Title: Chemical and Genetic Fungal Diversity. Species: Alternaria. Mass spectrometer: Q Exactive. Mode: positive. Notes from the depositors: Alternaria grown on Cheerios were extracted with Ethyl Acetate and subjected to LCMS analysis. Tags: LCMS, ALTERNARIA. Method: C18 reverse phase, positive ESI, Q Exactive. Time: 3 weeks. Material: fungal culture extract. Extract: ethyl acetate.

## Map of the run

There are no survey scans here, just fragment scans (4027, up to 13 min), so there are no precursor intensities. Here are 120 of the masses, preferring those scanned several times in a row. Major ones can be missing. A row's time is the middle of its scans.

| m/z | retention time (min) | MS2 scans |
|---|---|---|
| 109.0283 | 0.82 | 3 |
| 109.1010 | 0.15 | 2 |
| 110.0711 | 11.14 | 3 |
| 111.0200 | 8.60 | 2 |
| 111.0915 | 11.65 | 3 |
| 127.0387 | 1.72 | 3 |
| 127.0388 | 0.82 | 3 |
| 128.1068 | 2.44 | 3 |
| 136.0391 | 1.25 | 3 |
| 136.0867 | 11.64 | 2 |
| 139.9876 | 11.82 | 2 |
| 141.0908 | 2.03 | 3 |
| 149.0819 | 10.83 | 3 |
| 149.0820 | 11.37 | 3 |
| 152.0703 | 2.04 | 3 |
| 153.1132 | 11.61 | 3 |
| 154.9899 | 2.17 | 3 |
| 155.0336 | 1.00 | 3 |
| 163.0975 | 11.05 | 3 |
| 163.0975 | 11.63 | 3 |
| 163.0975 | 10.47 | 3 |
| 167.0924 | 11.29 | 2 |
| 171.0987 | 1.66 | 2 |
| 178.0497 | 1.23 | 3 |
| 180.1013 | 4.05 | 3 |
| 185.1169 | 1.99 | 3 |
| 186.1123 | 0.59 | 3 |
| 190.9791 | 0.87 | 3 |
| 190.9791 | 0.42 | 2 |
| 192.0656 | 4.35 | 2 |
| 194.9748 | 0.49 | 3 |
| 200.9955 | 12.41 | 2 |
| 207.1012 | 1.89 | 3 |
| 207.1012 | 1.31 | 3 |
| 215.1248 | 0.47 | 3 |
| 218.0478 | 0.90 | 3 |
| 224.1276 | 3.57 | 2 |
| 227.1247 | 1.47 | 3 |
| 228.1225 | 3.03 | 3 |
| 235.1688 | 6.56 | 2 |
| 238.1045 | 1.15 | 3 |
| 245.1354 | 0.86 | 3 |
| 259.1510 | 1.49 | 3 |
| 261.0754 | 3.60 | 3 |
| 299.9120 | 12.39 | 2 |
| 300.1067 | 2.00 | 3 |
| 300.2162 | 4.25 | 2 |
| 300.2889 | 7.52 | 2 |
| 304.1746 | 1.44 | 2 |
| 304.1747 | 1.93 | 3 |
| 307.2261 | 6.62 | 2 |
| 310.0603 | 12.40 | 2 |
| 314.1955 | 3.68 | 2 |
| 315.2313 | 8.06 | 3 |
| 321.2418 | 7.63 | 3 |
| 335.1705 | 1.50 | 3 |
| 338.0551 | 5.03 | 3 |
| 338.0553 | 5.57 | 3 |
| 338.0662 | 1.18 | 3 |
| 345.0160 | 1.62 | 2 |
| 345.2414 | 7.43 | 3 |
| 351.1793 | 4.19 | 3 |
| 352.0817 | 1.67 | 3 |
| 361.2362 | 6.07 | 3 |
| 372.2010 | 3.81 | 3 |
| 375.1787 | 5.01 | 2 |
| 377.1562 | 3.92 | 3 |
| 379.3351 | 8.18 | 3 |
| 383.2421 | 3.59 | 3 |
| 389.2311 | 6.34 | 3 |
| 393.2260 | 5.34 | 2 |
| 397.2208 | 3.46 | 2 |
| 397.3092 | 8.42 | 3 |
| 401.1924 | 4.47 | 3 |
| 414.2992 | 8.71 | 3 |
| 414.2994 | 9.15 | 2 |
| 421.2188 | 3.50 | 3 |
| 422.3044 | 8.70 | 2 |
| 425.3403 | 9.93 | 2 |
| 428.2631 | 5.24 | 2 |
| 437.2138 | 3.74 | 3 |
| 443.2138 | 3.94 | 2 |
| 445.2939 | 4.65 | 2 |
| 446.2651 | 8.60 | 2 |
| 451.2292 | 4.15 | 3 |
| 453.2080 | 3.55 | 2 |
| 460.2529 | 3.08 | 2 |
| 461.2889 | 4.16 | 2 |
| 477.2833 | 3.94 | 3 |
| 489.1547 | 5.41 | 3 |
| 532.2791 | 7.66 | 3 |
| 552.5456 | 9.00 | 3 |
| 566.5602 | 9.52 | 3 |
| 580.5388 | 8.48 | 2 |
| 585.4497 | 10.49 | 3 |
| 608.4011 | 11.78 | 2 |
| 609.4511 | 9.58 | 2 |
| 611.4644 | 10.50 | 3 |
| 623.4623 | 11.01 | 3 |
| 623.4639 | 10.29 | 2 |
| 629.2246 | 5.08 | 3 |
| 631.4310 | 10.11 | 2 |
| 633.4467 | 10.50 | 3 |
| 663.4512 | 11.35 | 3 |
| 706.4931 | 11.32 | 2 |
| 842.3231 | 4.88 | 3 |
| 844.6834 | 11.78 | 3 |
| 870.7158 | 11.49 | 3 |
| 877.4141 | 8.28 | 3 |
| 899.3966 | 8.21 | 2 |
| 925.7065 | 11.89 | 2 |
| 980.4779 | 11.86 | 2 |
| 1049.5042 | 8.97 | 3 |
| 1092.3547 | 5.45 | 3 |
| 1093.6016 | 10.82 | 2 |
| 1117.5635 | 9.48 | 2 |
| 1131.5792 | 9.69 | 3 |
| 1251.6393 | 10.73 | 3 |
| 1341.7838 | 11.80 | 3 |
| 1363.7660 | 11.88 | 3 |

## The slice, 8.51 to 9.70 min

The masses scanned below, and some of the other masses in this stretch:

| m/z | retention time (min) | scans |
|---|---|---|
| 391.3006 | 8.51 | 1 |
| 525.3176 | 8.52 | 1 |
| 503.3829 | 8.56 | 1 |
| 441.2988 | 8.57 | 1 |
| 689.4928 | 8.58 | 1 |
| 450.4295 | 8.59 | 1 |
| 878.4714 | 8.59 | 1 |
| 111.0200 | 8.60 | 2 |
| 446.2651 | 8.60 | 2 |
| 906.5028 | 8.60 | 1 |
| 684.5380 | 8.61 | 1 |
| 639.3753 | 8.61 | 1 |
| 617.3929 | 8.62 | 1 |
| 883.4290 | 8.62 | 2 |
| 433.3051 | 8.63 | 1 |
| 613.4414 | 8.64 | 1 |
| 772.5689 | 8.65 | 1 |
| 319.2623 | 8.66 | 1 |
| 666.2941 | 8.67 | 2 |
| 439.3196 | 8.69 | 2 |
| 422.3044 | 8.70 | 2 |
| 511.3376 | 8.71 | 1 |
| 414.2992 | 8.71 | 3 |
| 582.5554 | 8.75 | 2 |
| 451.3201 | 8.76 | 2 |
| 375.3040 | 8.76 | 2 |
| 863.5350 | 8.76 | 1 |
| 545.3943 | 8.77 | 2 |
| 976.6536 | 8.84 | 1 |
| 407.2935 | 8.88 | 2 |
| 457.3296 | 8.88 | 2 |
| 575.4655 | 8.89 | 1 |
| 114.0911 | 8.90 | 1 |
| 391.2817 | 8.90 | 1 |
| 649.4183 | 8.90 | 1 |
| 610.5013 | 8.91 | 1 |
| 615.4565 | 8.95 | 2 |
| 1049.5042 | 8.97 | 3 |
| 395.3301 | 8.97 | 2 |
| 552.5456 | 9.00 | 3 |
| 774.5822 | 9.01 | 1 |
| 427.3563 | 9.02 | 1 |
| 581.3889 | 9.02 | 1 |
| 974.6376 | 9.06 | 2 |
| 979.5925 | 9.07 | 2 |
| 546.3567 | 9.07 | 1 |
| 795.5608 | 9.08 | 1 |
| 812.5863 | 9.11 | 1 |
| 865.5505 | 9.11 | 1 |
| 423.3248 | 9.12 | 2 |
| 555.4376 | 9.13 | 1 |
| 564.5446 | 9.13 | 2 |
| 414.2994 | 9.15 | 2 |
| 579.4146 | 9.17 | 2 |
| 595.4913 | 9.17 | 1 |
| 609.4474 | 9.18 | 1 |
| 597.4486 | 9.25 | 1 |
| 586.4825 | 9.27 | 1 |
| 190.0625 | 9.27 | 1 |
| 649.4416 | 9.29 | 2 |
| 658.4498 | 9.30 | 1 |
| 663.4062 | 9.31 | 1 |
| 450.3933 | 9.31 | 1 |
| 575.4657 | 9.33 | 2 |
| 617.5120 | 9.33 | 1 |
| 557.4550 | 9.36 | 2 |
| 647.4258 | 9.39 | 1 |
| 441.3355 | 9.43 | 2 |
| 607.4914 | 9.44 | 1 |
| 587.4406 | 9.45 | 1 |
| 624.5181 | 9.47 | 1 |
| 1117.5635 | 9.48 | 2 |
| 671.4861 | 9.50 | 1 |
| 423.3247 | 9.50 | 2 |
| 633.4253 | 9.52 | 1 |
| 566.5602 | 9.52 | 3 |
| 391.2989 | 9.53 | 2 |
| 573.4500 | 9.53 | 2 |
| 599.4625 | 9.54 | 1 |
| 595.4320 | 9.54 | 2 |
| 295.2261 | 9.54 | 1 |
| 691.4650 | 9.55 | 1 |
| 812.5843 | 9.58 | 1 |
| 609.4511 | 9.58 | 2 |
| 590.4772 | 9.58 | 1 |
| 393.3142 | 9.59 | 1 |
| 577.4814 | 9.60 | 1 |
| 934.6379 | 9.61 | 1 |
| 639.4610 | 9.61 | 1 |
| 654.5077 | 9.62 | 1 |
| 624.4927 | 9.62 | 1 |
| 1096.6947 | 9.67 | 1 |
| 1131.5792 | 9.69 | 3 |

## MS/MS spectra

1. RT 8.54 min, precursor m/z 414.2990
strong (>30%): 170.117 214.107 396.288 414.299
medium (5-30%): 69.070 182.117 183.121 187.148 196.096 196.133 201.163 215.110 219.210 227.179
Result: Likely formula C26H39NO3 ([M+H]+, ion C26H40NO3+).
Peaks: 69.070: C5H9+; 170.117: C9H16NO2+; 182.117: C10H16NO2+; 187.148: C14H19+; 196.096: C10H14NO3+; 196.133: C11H18NO2+; 201.163: C15H21+; 219.210: C16H27+ loss of C10H13NO3; 227.179: C17H23+ loss of C9H17NO3; 396.288: C26H38NO2+ loss of H2O; 414.299: C26H40NO3+ precursor
Candidates for C26H39NO3 [M+H]+, with the chance of each: 0.28 CC=C(C)C1C=CC2CC(C)CC(C)C2C1C(O)=C1C(=O)C(C(C)CC)N(C)C1=O; 0.17 Trichobotrysin E, CC=C(C)C1C(C)=CC2CCCC(C)C2C1C(O)=C1C(=O)C(C(C)CC)N(C)C1=O; 0.55 not listed

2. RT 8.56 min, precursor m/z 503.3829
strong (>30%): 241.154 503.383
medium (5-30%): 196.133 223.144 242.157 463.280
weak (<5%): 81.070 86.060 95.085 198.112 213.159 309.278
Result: Ion C30H51N2O4+; neutral C30H50N2O4, RDBE 7; structure open.
Peaks: 196.133: C11H18NO2+; 198.112: C10H16NO3+; 213.159: C11H21N2O2+; 223.144: C12H19N2O2+; 241.154: C12H21N2O3+; 309.278: C20H37O2+ loss of C10H14N2O2; 503.383: C30H51N2O4+ precursor

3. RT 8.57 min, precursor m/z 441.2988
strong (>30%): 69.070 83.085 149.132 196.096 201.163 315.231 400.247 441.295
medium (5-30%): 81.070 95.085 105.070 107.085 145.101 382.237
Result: Low-mass fragments fit 149.132 C11H17+, 145.101 C11H13+, 107.085 C8H11+, 105.070 C8H9+, 95.085 C7H11+, 83.085 C6H11+, 81.070 C6H9+, 69.070 C5H9+. No formula scored well. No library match.

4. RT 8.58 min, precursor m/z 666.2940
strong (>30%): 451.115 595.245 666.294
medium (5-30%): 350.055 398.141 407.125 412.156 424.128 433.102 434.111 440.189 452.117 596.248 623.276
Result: No formula scored well. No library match.

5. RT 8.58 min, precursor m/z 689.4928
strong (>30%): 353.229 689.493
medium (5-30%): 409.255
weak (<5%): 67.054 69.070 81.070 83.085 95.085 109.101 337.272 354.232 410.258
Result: Ion formula probably C39H70NaO8+. This ion alone may not settle the call.
Peaks: 67.054: C5H7+; 69.070: C5H9+; 81.070: C6H9+; 83.085: C6H11+; 95.085: C7H11+; 109.101: C8H13+; 337.272: C21H37O3+; 353.229: C18H34NaO5+; 409.255: C21H38NaO6+; 689.493: C39H70NaO8+ precursor

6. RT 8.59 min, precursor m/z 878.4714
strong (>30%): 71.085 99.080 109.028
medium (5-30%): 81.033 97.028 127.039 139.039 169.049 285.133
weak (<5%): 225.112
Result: Likely formula C42H68O18 ([M+NH4]+, ion C42H72NO18+).
Peaks: 71.085: C5H11+; 81.033: C5H5O+; 97.028: C5H5O2+; 99.080: C6H11O+; 109.028: C6H5O2+; 127.039: C6H7O3+; 139.039: C7H7O3+; 169.049: C8H9O4+; 285.133: C14H21O6+

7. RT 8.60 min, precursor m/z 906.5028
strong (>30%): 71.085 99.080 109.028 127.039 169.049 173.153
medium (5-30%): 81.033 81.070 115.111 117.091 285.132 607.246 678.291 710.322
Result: Ion formula probably C44H76NO18+.
Peaks: 71.085: C5H11+; 81.033: C5H5O+; 81.070: C6H9+; 99.080: C6H11O+; 109.028: C6H5O2+; 115.111: C7H15O+; 117.091: C6H13O2+; 127.039: C6H7O3+; 169.049: C8H9O4+; 173.153: C10H21O2+; 285.132: C14H21O6+; 710.322: C31H52NO17+ loss of C13H24O

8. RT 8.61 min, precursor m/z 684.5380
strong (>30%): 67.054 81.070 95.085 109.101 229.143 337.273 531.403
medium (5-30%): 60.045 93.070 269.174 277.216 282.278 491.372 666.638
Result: Ion formula probably C39H74NO8+. A better scan would help confirm this.
Peaks: 60.045: C2H6NO+; 67.054: C5H7+; 81.070: C6H9+; 93.070: C7H9+; 95.085: C7H11+; 109.101: C8H13+; 229.143: C12H21O4+; 269.174: C15H25O4+; 277.216: C18H29O2+; 282.278: C18H36NO+; 337.273: C21H37O3+

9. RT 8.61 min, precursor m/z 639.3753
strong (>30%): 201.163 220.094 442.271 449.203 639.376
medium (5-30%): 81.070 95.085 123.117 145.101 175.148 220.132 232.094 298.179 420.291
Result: Low-mass fragments fit 145.101 C11H13+, 123.117 C9H15+, 95.085 C7H11+, 81.070 C6H9+. No formula scored well. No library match.

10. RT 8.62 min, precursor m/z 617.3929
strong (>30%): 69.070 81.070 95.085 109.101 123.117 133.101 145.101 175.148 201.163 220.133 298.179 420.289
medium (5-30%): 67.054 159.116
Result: Low-mass fragments fit 159.116 C12H15+, 145.101 C11H13+, 133.101 C10H13+, 123.117 C9H15+, 109.101 C8H13+, 95.085 C7H11+, 81.070 C6H9+, 69.070 C5H9+, 67.054 C5H7+. Ranked ion formulas (unconfirmed): C38H53N2O5+ 0.37. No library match.

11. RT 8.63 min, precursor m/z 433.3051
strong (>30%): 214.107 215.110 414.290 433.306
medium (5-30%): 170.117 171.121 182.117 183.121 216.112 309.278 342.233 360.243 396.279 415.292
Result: Ion formula probably C25H41N2O4+. This ion alone may not settle the call.

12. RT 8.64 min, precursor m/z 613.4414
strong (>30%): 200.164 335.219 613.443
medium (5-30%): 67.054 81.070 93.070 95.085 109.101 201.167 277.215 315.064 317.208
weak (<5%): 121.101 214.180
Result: Ion formula probably C33H61N2O8+. A better scan would help confirm this.
Peaks: 67.054: C5H7+; 81.070: C6H9+; 93.070: C7H9+; 95.085: C7H11+; 109.101: C8H13+; 200.164: C11H22NO2+; 214.180: C12H24NO2+; 277.215: C18H29O2+; 613.443: C33H61N2O8+ precursor

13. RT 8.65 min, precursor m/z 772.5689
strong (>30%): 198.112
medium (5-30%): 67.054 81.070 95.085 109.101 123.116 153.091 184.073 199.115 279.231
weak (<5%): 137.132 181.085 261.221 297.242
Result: Low-mass fragments fit 123.116 C9H15+, 109.101 C8H13+, 95.085 C7H11+, 81.070 C6H9+, 67.054 C5H7+. No formula scored well. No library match.

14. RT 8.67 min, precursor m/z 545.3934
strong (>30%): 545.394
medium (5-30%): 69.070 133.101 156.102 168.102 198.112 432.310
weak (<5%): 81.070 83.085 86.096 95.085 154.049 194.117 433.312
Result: Ion formula probably C32H53N2O5+.
Peaks: 69.070: C5H9+; 81.070: C6H9+; 83.085: C6H11+; 86.096: C5H12N+; 95.085: C7H11+; 133.101: C10H13+; 154.049: C7H8NO3+; 156.102: C8H14NO2+; 168.102: C9H14NO2+; 194.117: C11H16NO2+; 198.112: C10H16NO3+; 432.310: C26H42NO4+ loss of C6H11NO; 545.394: C32H53N2O5+ precursor

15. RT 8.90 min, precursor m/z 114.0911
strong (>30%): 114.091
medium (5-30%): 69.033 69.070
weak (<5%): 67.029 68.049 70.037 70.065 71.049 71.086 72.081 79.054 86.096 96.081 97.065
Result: [M+H]+ of C6H11NO, probably Caprolactam, OC1=NCCCCC1.
Peaks: 68.049: C4H6N+ loss of C2H6O; 69.033: C4H5O+ loss of C2H7N; 69.070: C5H9+ loss of CH3NO; 70.065: C4H8N+ loss of C2H4O; 71.049: C4H7O+ loss of C2H5N; 71.086: C5H11+ loss of HNCO; 72.081: C4H10N+ loss of C2H2O; 79.054: C6H7+ loss of H2O + NH3; 86.096: C5H12N+ loss of CO; 96.081: C6H10N+ loss of H2O; 97.065: C6H9O+ loss of NH3; 114.091: C6H12NO+ precursor
Candidates, with the chance of each: 0.76 Caprolactam, OC1=NCCCCC1 as [M+H]+; 0.08 Aminocaproic acid, NCCCCCC(=O)O as [M+H-H2O]+; 0.16 not listed

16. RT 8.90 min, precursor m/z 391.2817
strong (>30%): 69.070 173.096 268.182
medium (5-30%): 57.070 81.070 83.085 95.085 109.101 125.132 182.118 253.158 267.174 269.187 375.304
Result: Low-mass fragments fit 125.132 C9H17+, 109.101 C8H13+, 95.085 C7H11+, 83.085 C6H11+, 81.070 C6H9+, 69.070 C5H9+, 57.070 C4H9+. No formula scored well. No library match.

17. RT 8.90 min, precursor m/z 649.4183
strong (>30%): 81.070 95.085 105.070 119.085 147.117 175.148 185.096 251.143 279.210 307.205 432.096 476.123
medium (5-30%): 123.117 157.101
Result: Low-mass fragments fit 157.101 C12H13+, 147.117 C11H15+, 123.117 C9H15+, 119.085 C9H11+, 105.070 C8H9+, 95.085 C7H11+, 81.070 C6H9+. No formula scored well. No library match.

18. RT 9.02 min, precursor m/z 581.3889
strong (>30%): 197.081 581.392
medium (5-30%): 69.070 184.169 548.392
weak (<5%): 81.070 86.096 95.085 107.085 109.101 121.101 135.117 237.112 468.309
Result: Level 4: C30H52N4O7 | [M+H]+.
Peaks: 69.070: C5H9+; 81.070: C6H9+; 86.096: C5H12N+; 95.085: C7H11+; 107.085: C8H11+; 109.101: C8H13+; 135.117: C10H15+; 184.169: C11H22NO+; 197.081: C10H13O4+; 237.112: C13H17O4+; 581.392: C30H53N4O7+ precursor

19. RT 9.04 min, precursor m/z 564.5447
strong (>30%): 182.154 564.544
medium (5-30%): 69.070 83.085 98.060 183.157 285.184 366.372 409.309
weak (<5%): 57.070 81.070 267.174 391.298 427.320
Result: Best formula C35H69N3O2 as [M+H]+; not identified further.
Peaks: 57.070: C4H9+; 69.070: C5H9+; 81.070: C6H9+; 83.085: C6H11+; 98.060: C5H8NO+; 182.154: C11H20NO+; 366.372: C24H48NO+ loss of C11H22N2O; 564.544: C35H70N3O2+ precursor

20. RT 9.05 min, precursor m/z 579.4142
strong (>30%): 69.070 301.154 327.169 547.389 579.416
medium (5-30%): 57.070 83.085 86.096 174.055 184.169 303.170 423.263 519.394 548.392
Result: Likely formula C36H54N2O4 ([M+H]+, ion C36H55N2O4+).
Peaks: 57.070: C4H9+; 69.070: C5H9+; 83.085: C6H11+; 86.096: C5H12N+; 174.055: C10H8NO2+; 184.169: C11H22NO+; 301.154: C17H21N2O3+; 303.170: C17H23N2O3+; 327.169: C19H23N2O3+; 423.263: C26H35N2O3+ loss of C10H20O; 519.394: C34H51N2O2+ loss of C2H4O2; 547.389: C35H51N2O3+ loss of CH4O; 579.416: C36H55N2O4+ precursor

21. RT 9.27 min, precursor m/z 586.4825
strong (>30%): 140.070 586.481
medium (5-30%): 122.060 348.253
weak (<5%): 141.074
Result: Ion formula probably C37H64NO4+.
Peaks: 122.060: C7H8NO+; 140.070: C7H10NO2+; 348.253: C21H34NO3+; 586.481: C37H64NO4+ precursor

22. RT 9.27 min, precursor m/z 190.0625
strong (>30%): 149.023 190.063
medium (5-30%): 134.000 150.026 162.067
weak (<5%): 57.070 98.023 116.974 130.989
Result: Ion formula probably C8H13ClNO2+. The call may need more than this one scan.
Peaks: 130.989: C5H4ClO2+ loss of C3H9N; 134.000: C4H5ClNO2+ loss of C4H8; 162.067: C7H13ClNO+ loss of CO; 190.063: C8H13ClNO2+ precursor

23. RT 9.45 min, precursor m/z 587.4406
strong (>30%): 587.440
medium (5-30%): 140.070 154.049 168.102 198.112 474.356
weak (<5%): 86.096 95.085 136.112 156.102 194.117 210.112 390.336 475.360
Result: Likely formula C35H58N2O5 ([M+H]+, ion C35H59N2O5+).
Peaks: 86.096: C5H12N+; 95.085: C7H11+; 136.112: C9H14N+; 140.070: C7H10NO2+; 154.049: C7H8NO3+; 156.102: C8H14NO2+; 168.102: C9H14NO2+; 194.117: C11H16NO2+; 198.112: C10H16NO3+; 210.112: C11H16NO3+; 390.336: C25H44NO2+ loss of C10H15NO3; 474.356: C29H48NO4+ loss of C6H11NO; 587.440: C35H59N2O5+ precursor

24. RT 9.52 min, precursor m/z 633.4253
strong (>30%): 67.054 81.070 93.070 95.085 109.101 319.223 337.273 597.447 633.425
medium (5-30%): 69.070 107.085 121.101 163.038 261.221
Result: Low-mass fragments fit 109.101 C8H13+, 107.085 C8H11+, 95.085 C7H11+, 93.070 C7H9+, 81.070 C6H9+, 69.070 C5H9+, 67.054 C5H7+. No formula scored well. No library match.

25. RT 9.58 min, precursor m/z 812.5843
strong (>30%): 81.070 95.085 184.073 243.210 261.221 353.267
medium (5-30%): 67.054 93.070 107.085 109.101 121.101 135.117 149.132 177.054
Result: Low-mass fragments fit 149.132 C11H17+, 135.117 C10H15+, 109.101 C8H13+, 107.085 C8H11+, 95.085 C7H11+, 93.070 C7H9+, 81.070 C6H9+, 67.054 C5H7+. No formula scored well. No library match.

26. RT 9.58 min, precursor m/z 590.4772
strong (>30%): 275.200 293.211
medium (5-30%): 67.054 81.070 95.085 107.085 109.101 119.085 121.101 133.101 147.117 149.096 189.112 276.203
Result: Likely formula C36H60O5 ([M+NH4]+, ion C36H64NO5+). A better scan would help confirm this.
Peaks: 67.054: C5H7+; 81.070: C6H9+; 95.085: C7H11+; 107.085: C8H11+; 109.101: C8H13+; 119.085: C9H11+; 133.101: C10H13+; 147.117: C11H15+; 149.096: C10H13O+; 189.112: C9H17O4+; 275.200: C18H27O2+; 293.211: C18H29O3+

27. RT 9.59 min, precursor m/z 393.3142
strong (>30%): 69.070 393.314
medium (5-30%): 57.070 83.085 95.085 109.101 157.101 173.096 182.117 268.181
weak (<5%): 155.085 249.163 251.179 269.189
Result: Likely formula C28H40O ([M+H]+, ion C28H41O+).
Peaks: 57.070: C4H9+; 69.070: C5H9+; 83.085: C6H11+; 95.085: C7H11+; 109.101: C8H13+; 155.085: C12H11+; 157.101: C12H13+; 173.096: C12H13O+; 249.163: C19H21+ loss of C9H20O; 251.179: C19H23+ loss of C9H18O; 268.181: C19H24O+•; 269.189: C19H25O+ loss of C9H16; 393.314: C28H41O+ precursor
Candidates for C28H40O [M+H]+, with the chance of each: 0.39 Ergosta-4,6,8(14),22-tetraen-3-one, CC(C)C(C)C=CC(C)C1CCC2=C3C=CC4=CC(=O)CCC4(C)C3CCC21C; 0.61 not listed

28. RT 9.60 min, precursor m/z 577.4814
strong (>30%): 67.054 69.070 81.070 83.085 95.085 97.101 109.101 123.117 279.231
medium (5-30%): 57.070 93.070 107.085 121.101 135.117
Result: Ion formula probably C36H65O5+. Likely class: Glycerolipids. A better scan would help confirm this.
Peaks: 57.070: C4H9+; 67.054: C5H7+; 69.070: C5H9+; 81.070: C6H9+; 83.085: C6H11+; 93.070: C7H9+; 95.085: C7H11+; 97.101: C7H13+; 107.085: C8H11+; 109.101: C8H13+; 123.117: C9H15+; 135.117: C10H15+; 279.231: C18H31O2+

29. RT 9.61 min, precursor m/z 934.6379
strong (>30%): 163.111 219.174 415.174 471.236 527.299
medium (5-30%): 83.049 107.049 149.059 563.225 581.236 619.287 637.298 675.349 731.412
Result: Tentatively CC(C)(C)c1cc(CCC(=O)OCC(CO)(COC(=O)CCc2cc(C(C)(C)C)c(O)c(C(C)(C)C)c2)COC(=O)CCc2cc(C(C)(C)C)c(O)c(C(C)(C)C)c2)cc(C(C)(C)C)c1O (C56H84O10, [M+NH4]+). Likely class: Benzene and substituted derivatives.
Peaks: 83.049: C5H7O+; 107.049: C7H7O+; 149.059: C9H9O2+; 163.111: C11H15O+; 219.174: C15H23O+; 415.174: C23H27O7+; 471.236: C27H35O7+; 527.299: C31H43O7+; 581.236: C32H37O10+; 637.298: C36H45O10+
Candidates for C56H84O10 [M+NH4]+, with the chance of each: 0.64 CC(C)(C)c1cc(CCC(=O)OCC(CO)(COC(=O)CCc2cc(C(C)(C)C)c(O)c(C(C)(C)C)c2)COC(=O)CCc2cc(C(C)(C)C)c(O)c(C(C)(C)C)c2)cc(C(C)(C)C)c1O; 0.36 not listed

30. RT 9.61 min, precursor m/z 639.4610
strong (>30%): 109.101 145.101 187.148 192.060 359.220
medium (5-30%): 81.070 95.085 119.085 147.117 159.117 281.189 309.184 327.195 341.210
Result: Ion formula probably C40H63O6+.
Peaks: 81.070: C6H9+; 95.085: C7H11+; 109.101: C8H13+; 119.085: C9H11+; 145.101: C11H13+; 147.117: C11H15+; 159.117: C12H15+; 187.148: C14H19+; 281.189: C20H25O+; 309.184: C21H25O2+; 327.195: C21H27O3+; 341.210: C22H29O3+; 359.220: C22H31O4+

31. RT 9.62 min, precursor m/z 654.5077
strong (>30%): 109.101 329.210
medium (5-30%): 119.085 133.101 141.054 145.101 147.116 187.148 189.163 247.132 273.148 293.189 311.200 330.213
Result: Likely formula C41H64O5 ([M+NH4]+, ion C41H68NO5+).
Peaks: 109.101: C8H13+; 119.085: C9H11+; 133.101: C10H13+; 141.054: C7H9O3+; 145.101: C11H13+; 147.116: C11H15+; 187.148: C14H19+; 189.163: C14H21+; 247.132: C15H19O3+; 273.148: C17H21O3+; 293.189: C21H25O+; 311.200: C21H27O2+; 329.210: C21H29O3+

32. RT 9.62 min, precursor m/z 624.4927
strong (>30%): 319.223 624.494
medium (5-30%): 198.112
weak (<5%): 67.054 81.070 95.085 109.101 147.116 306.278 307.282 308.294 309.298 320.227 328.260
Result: Ion formula probably C38H67NNaO4+. This ion alone may not settle the call.
Peaks: 67.054: C5H7+; 81.070: C6H9+; 95.085: C7H11+; 109.101: C8H13+; 147.116: C11H15+; 198.112: C10H16NO3+; 306.278: C20H36NO+; 308.294: C20H38NO+; 319.223: C18H32NaO3+; 328.260: C20H35NNaO+; 624.494: C38H67NNaO4+ precursor

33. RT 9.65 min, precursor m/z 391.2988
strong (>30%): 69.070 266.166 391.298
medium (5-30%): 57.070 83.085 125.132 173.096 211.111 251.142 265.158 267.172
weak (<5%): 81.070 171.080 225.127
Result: Ion formula probably C28H39O+. This ion alone may not settle the call.
Peaks: 57.070: C4H9+; 69.070: C5H9+; 81.070: C6H9+; 83.085: C6H11+; 125.132: C9H17+; 171.080: C12H11O+; 173.096: C12H13O+; 211.111: C15H15O+ loss of C13H24; 251.142: C18H19O+ loss of C10H20; 265.158: C19H21O+ loss of C9H18; 266.166: C19H22O+•; 391.298: C28H39O+ precursor

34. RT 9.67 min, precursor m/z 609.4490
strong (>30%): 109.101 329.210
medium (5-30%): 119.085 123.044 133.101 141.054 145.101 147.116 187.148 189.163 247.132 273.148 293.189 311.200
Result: Likely formula C39H60O5 ([M+H]+, ion C39H61O5+). A better scan would help confirm this.
Peaks: 109.101: C8H13+; 119.085: C9H11+; 123.044: C7H7O2+; 133.101: C10H13+; 141.054: C7H9O3+; 145.101: C11H13+; 147.116: C11H15+; 187.148: C14H19+; 189.163: C14H21+; 247.132: C15H19O3+; 273.148: C17H21O3+; 293.189: C21H25O+; 311.200: C21H27O2+; 329.210: C21H29O3+

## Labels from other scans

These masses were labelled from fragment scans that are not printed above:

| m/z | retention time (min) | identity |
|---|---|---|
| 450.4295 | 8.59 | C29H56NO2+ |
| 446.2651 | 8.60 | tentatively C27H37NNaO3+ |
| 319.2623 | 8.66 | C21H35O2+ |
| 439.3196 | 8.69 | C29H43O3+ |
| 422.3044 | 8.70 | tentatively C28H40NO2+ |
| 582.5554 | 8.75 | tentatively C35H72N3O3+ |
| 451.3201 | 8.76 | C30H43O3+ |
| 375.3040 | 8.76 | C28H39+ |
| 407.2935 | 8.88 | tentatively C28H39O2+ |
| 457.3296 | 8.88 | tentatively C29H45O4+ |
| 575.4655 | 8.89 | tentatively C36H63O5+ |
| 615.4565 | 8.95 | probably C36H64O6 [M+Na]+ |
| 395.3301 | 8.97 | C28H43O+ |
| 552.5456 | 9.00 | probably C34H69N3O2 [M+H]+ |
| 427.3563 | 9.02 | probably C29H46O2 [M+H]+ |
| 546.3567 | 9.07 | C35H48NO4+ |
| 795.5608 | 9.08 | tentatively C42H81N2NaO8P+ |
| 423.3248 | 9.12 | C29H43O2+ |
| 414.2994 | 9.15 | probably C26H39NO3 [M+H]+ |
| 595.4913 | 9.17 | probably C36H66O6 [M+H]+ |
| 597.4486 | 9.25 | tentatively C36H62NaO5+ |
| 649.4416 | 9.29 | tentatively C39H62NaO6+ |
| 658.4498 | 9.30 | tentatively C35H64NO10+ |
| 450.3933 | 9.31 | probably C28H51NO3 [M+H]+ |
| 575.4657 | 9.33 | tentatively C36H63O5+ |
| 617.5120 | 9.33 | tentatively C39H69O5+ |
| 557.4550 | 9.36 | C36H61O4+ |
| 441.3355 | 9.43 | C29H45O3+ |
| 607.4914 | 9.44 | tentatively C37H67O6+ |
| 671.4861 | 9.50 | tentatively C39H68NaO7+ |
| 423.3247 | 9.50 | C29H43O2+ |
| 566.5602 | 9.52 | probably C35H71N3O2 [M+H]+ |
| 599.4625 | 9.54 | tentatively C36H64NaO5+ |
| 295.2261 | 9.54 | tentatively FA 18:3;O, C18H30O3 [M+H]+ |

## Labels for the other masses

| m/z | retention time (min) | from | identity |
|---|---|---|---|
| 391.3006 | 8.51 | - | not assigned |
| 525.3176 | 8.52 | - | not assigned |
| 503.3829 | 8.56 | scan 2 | C30H51N2O4+ |
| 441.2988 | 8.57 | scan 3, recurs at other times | not assigned (perhaps background, or a peak's tail) |
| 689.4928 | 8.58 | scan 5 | tentatively C39H70NaO8+ |
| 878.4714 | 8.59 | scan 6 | probably C42H68O18 [M+NH4]+ |
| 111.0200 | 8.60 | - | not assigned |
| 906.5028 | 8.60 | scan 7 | tentatively C44H76NO18+ |
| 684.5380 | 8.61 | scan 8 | tentatively C39H74NO8+ |
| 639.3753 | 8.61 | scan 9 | not assigned |
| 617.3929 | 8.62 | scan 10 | not assigned |
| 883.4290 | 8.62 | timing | probably [M+Na]+ of the molecule that gives 878.4714 (C42H68O18) |
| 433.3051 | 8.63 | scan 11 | tentatively C25H41N2O4+ |
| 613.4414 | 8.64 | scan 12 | tentatively C33H61N2O8+ |
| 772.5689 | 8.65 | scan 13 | not assigned |
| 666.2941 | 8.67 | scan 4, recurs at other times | not assigned (perhaps background, or a peak's tail) |
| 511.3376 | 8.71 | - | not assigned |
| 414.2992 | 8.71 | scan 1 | probably C26H39NO3 [M+H]+ |
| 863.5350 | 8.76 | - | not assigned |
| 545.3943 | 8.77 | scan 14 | tentatively C32H53N2O5+ |
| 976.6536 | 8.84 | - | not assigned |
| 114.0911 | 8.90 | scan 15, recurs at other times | likely Caprolactam, C6H11NO [M+H]+, usually a lab contaminant (perhaps background, or a peak's tail) |
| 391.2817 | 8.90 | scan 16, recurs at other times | not assigned (perhaps background, or a peak's tail) |
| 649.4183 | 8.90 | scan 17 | not assigned |
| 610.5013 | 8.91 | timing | probably [M+NH4]+ of the molecule that gives 615.4565 (C36H64O6) |
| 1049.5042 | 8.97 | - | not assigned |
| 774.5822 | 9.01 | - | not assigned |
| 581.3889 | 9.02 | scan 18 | probably C30H52N4O7 [M+H]+ |
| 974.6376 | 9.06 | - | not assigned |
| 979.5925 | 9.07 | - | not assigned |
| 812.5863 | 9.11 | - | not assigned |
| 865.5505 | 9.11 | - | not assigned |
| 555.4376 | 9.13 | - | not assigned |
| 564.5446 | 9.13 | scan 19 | probably C35H69N3O2 [M+H]+ |
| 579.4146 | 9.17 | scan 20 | probably C36H54N2O4 [M+H]+ |
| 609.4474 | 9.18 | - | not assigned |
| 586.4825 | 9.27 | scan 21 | tentatively C37H64NO4+ |
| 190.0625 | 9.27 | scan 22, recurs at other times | tentatively C8H13ClNO2+ (perhaps background, or a peak's tail) |
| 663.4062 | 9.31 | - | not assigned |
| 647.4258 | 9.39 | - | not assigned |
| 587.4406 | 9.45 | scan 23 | probably C35H58N2O5 [M+H]+ |
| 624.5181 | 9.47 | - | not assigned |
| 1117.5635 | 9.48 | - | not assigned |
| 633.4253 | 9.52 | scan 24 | not assigned |
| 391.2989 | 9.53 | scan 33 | tentatively C28H39O+ |
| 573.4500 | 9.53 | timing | probably [M+H]+ of the molecule that gives 590.4772 (C36H60O5) |
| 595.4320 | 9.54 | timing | probably [M+Na]+ of the molecule that gives 590.4772 (C36H60O5) |
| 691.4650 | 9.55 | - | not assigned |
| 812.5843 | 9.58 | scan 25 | not assigned |
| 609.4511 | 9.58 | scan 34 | probably C39H60O5 [M+H]+ |
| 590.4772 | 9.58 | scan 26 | probably C36H60O5 [M+NH4]+ |
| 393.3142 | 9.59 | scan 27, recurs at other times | probably C28H40O [M+H]+ (perhaps background, or a peak's tail) |
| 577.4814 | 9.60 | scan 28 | tentatively C36H65O5+ |
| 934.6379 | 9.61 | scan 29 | tentatively CC(C)(C)c1cc(CCC(=O)OCC(CO)(COC(=O)CCc2cc(C(C)(C)C)c(O)c(C(C)(C)C)c2)COC(=O)CCc2cc(C(C)(C)C)c(O)c(C(C)(C)C)c2)cc(C(C)(C)C)c1O, C56H84O10 [M+NH4]+, usually a lab contaminant |
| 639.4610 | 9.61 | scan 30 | tentatively C40H63O6+ |
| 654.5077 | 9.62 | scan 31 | probably C41H64O5 [M+NH4]+ |
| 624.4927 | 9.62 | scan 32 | tentatively C38H67NNaO4+ |
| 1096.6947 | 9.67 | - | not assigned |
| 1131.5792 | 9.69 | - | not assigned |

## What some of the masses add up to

- At 8.59 min, 2 masses probably come from one molecule, C42H68O18: 878.4714 [M+NH4]+ and 883.4290 [M+Na]+.
- At 8.95 min, 2 masses probably come from one molecule, C36H64O6: 615.4565 [M+Na]+ and 610.5013 [M+NH4]+.
- At 9.58 min, 3 masses probably come from one molecule, C36H60O5: 590.4772 [M+NH4]+, 573.4500 [M+H]+ and 595.4320 [M+Na]+.